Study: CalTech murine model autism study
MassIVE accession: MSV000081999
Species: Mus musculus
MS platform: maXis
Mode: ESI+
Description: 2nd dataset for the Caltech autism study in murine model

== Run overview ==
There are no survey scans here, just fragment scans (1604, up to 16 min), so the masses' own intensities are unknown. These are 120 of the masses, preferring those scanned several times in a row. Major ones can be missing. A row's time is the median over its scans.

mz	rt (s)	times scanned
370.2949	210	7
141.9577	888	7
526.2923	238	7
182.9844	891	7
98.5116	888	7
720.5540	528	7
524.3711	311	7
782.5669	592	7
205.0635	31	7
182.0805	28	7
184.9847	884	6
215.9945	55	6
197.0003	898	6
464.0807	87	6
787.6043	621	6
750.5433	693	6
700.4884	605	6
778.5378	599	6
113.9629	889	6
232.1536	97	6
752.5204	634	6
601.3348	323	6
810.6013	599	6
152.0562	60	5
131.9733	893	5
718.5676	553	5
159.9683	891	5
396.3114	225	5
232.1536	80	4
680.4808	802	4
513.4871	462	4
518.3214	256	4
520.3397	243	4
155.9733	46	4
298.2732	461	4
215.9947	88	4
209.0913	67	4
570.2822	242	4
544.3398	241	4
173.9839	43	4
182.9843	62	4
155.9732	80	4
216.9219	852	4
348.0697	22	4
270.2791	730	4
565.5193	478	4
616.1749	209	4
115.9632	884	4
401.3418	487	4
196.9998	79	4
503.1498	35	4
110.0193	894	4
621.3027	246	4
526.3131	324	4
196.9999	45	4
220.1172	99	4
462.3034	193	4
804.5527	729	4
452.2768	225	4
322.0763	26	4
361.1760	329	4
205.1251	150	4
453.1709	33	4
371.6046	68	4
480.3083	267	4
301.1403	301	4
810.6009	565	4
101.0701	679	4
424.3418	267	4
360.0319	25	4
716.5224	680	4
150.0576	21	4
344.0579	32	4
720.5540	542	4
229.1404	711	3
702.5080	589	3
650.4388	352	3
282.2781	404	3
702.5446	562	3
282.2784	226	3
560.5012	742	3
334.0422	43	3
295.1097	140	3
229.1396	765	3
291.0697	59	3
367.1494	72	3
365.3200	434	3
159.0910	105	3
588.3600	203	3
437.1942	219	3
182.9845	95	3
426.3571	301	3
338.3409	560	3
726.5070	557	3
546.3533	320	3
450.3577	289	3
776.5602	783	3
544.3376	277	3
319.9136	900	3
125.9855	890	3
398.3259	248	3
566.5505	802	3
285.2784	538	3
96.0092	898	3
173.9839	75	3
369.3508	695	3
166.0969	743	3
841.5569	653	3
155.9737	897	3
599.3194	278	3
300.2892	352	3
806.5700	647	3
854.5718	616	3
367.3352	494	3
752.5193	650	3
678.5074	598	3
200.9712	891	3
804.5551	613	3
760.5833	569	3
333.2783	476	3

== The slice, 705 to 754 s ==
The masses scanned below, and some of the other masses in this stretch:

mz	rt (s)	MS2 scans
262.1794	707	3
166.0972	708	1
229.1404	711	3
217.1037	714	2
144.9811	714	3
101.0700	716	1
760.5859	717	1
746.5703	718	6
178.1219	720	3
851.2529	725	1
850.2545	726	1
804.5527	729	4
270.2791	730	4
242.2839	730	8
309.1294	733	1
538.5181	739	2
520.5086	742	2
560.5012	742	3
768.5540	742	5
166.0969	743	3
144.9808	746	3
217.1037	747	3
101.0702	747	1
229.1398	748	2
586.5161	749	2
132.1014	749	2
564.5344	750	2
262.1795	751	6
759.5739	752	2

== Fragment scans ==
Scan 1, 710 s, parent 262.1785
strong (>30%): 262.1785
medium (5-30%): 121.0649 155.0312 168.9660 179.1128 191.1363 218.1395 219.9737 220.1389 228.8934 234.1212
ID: Best ion formula, uncertain: C16H24NO2+. A better scan would help confirm this.

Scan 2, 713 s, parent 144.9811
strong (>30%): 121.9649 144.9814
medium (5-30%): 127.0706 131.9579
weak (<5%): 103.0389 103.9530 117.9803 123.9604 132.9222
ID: Likely inorganic or metal-containing ion.

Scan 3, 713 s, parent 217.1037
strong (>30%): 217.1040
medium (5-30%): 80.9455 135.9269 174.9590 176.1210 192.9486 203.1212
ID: Likely inorganic or metal-containing ion. A better scan would help confirm this.

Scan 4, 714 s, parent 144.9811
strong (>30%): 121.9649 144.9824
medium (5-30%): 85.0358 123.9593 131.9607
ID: Likely inorganic or metal-containing ion.

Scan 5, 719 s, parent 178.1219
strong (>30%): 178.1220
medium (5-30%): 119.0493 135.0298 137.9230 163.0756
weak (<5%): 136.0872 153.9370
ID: Best ion formula, uncertain: C11H16NO+.

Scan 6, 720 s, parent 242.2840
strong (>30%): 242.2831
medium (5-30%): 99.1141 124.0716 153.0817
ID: Composition C16H36N+; not identified further.

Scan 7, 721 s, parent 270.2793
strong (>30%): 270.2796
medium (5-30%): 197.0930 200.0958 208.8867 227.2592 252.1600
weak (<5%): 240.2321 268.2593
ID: Best ion formula, uncertain: C17H36NO+. A better scan would help confirm this.

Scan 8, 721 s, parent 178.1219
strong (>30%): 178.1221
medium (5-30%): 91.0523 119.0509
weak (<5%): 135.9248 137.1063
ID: Composition C11H16NO+; not identified further. A better scan would help confirm this.

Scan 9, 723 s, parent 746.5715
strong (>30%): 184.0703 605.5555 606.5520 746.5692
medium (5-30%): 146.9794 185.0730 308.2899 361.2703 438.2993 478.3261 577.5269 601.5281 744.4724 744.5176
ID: Best ion formula, uncertain: C41H81NO8P+.

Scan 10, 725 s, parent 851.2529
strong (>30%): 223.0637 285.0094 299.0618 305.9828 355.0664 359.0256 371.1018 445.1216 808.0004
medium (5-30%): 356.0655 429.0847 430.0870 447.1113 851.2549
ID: Likely siloxane background ion.

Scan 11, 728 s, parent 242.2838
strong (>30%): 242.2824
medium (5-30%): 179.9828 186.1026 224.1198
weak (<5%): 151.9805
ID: Composition C16H36N+; not identified further.

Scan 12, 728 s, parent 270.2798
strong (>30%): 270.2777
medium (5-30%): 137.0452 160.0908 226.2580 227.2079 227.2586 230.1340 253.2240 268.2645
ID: Best ion formula, uncertain: C17H36NO+. A better scan would help confirm this.

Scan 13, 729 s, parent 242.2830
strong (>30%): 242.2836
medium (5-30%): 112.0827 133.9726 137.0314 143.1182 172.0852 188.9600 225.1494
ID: Best ion formula, uncertain: C16H36N+.

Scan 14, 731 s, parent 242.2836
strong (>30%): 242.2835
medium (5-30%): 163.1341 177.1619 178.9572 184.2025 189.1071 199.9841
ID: Composition C16H36N+; not identified further.

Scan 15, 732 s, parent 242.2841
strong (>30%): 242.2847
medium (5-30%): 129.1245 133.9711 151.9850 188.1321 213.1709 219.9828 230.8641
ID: Best ion formula, uncertain: C16H36N+.

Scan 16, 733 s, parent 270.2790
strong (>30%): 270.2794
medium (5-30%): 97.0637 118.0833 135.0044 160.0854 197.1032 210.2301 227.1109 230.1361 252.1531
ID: Best ion formula, uncertain: C17H36NO+. A better scan would help confirm this.

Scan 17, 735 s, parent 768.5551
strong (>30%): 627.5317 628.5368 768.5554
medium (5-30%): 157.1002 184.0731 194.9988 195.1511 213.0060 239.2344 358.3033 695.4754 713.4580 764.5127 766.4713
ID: Best ion formula, uncertain: C43H79NO8P+.

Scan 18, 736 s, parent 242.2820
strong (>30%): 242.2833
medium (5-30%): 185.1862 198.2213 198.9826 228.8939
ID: Best ion formula, uncertain: C16H36N+. A better scan would help confirm this.

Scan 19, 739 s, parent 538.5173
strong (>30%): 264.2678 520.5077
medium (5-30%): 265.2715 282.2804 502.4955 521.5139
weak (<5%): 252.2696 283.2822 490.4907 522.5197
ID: The fragments point to ceramide: Cer 18:1;O2/16:0, C34H67NO3, [M+H]+.

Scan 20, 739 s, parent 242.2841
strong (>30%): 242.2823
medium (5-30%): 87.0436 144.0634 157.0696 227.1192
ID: Composition C16H36N+; not identified further.

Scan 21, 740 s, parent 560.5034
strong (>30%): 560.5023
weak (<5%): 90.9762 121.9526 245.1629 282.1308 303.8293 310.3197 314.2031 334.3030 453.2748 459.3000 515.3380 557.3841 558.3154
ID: Elutes with scan 19, and the two masses fit one molecule, C34H67NO3, as [M+H]+ there and [M+Na]+ here. That would make the ion C34H67NNaO3+.

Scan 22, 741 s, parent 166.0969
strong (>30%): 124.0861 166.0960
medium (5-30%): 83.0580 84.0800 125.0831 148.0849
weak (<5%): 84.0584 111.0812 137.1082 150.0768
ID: Ion C8H12N3O+, likely [M+H]+ of C8H11N3O; structure open. A better scan would help confirm this.
Possible structures for C8H11N3O [M+H]+ (probability): N-(2,5-dimethylpyrimidin-4-yl)acetamide, CC(=O)Nc1nc(C)ncc1C (in silico) 7% | CC(=O)Nc1cnc(C)nc1C (in silico) 3% | CC(=O)Nc1nc(C)cnc1C (in silico) 3% | none of these 87%

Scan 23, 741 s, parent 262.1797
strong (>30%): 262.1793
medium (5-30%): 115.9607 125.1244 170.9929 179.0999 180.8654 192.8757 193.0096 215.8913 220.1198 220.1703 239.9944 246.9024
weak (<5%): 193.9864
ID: Best ion formula, uncertain: C16H24NO2+. A better scan would help confirm this.

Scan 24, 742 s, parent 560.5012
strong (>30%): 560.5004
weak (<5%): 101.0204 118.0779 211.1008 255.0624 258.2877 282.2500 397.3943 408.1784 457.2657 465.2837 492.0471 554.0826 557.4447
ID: Elutes with scan 19, and the two masses fit one molecule, C34H67NO3, as [M+H]+ there and [M+Na]+ here. That would make the ion C34H67NNaO3+.

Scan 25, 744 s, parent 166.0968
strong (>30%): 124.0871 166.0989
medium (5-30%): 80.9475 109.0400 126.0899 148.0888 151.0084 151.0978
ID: Tentative formulas, best first: C8H12N3O+ 0.78. The first would be C8H11N3O as [M+H]+. Precursor loses C2H2O to 124.0871.

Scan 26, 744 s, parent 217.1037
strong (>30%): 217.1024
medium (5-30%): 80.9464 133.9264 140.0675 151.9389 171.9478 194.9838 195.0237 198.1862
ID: Likely inorganic or metal-containing ion. A better scan would help confirm this.

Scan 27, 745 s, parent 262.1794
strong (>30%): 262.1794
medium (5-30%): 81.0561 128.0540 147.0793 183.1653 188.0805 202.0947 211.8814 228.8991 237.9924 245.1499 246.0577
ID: Best ion formula, uncertain: C16H24NO2+. A better scan would help confirm this.

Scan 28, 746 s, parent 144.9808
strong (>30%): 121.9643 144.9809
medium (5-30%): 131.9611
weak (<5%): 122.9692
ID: Likely inorganic or metal-containing ion.

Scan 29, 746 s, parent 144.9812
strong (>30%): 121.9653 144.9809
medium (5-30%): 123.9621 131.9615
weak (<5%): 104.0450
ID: Likely inorganic or metal-containing ion.

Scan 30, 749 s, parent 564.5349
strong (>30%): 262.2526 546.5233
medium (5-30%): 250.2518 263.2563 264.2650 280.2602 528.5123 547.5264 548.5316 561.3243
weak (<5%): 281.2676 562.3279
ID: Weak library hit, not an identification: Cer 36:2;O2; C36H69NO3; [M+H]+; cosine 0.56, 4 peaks. Tentative formulas, best first: C36H70NO3+ 0.96. The first would be C36H69NO3 as [M+H]+. Precursor loses H2O to 546.5233.

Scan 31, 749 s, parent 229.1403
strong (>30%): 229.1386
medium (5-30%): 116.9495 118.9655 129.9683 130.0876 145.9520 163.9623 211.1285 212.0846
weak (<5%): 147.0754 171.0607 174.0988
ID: Precursor loses H2O to 211.1285.

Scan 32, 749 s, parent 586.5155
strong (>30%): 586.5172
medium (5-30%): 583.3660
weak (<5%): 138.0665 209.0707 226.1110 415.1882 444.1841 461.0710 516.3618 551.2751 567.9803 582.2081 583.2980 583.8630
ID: Composition C36H69NNaO3+; not identified further. This ion alone may not settle the call.

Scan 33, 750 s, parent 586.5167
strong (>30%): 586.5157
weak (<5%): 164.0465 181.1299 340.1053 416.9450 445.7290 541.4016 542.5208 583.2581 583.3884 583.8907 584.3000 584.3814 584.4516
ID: Composition C36H69NNaO3+; not identified further. This ion alone may not settle the call.

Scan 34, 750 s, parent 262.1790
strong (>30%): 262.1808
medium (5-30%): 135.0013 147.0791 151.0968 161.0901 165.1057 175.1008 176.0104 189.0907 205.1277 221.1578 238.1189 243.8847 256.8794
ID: Best ion formula, uncertain: C16H24NO2+. A better scan would help confirm this.

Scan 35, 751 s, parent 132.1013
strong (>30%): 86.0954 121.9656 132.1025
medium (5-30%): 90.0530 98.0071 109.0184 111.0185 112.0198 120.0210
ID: Ion C6H14NO2+, likely [M+H]+ of C6H13NO2; structure open.

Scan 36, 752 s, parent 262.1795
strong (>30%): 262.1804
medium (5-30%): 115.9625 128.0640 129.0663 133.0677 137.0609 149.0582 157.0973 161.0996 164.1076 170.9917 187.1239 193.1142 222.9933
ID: Composition C16H24NO2+; not identified further. A better scan would help confirm this.

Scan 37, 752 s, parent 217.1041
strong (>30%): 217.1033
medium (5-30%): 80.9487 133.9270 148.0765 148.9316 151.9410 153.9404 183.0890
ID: Likely inorganic or metal-containing ion. A better scan would help confirm this.

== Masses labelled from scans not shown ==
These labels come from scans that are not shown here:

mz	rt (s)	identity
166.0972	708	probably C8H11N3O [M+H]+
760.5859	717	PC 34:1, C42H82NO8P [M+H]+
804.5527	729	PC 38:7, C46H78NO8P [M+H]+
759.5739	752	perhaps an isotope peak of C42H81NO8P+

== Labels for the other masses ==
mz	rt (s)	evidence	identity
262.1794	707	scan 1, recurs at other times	tentatively C16H24NO2+ (perhaps background, or a peak's tail)
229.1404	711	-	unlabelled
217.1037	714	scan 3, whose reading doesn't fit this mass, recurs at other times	unlabelled (perhaps background, or a peak's tail)
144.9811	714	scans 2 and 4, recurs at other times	probably an inorganic or metal-containing ion (perhaps background, or a peak's tail)
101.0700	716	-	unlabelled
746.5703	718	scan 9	tentatively C41H81NO8P+
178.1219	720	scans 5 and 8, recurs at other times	tentatively C11H16NO+ (perhaps background, or a peak's tail)
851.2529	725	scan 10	probably a siloxane background ion
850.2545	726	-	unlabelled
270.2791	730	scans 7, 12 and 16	tentatively C17H36NO+
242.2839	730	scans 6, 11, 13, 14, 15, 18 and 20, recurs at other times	probably C16H36N+ (perhaps background, or a peak's tail)
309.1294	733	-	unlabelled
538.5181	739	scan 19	Cer 18:1;O2/16:0, C34H67NO3 [M+H]+
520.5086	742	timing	probably [M+H-H2O]+ of the molecule that gives 538.5181 (Cer 18:1;O2/16:0)
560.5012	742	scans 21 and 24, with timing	probably [M+Na]+ of the molecule that gives 538.5181 (Cer 18:1;O2/16:0)
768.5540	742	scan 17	tentatively C43H79NO8P+
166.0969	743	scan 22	probably C8H11N3O [M+H]+
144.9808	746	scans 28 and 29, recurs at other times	probably an inorganic or metal-containing ion (perhaps background, or a peak's tail)
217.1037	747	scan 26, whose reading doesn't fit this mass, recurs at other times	unlabelled (perhaps background, or a peak's tail)
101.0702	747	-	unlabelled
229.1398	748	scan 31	unlabelled
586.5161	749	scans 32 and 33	probably C36H69NNaO3+
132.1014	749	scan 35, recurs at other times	probably C6H13NO2 [M+H]+ (perhaps background, or a peak's tail)
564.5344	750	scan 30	unlabelled
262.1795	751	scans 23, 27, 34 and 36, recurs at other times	tentatively C16H24NO2+ (perhaps background, or a peak's tail)

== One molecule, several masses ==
- At 739 s, 3 masses probably come from one molecule, Cer 18:1;O2/16:0 (C34H67NO3): 538.5181 [M+H]+, 560.5012 [M+Na]+ and 520.5086 [M+H-H2O]+.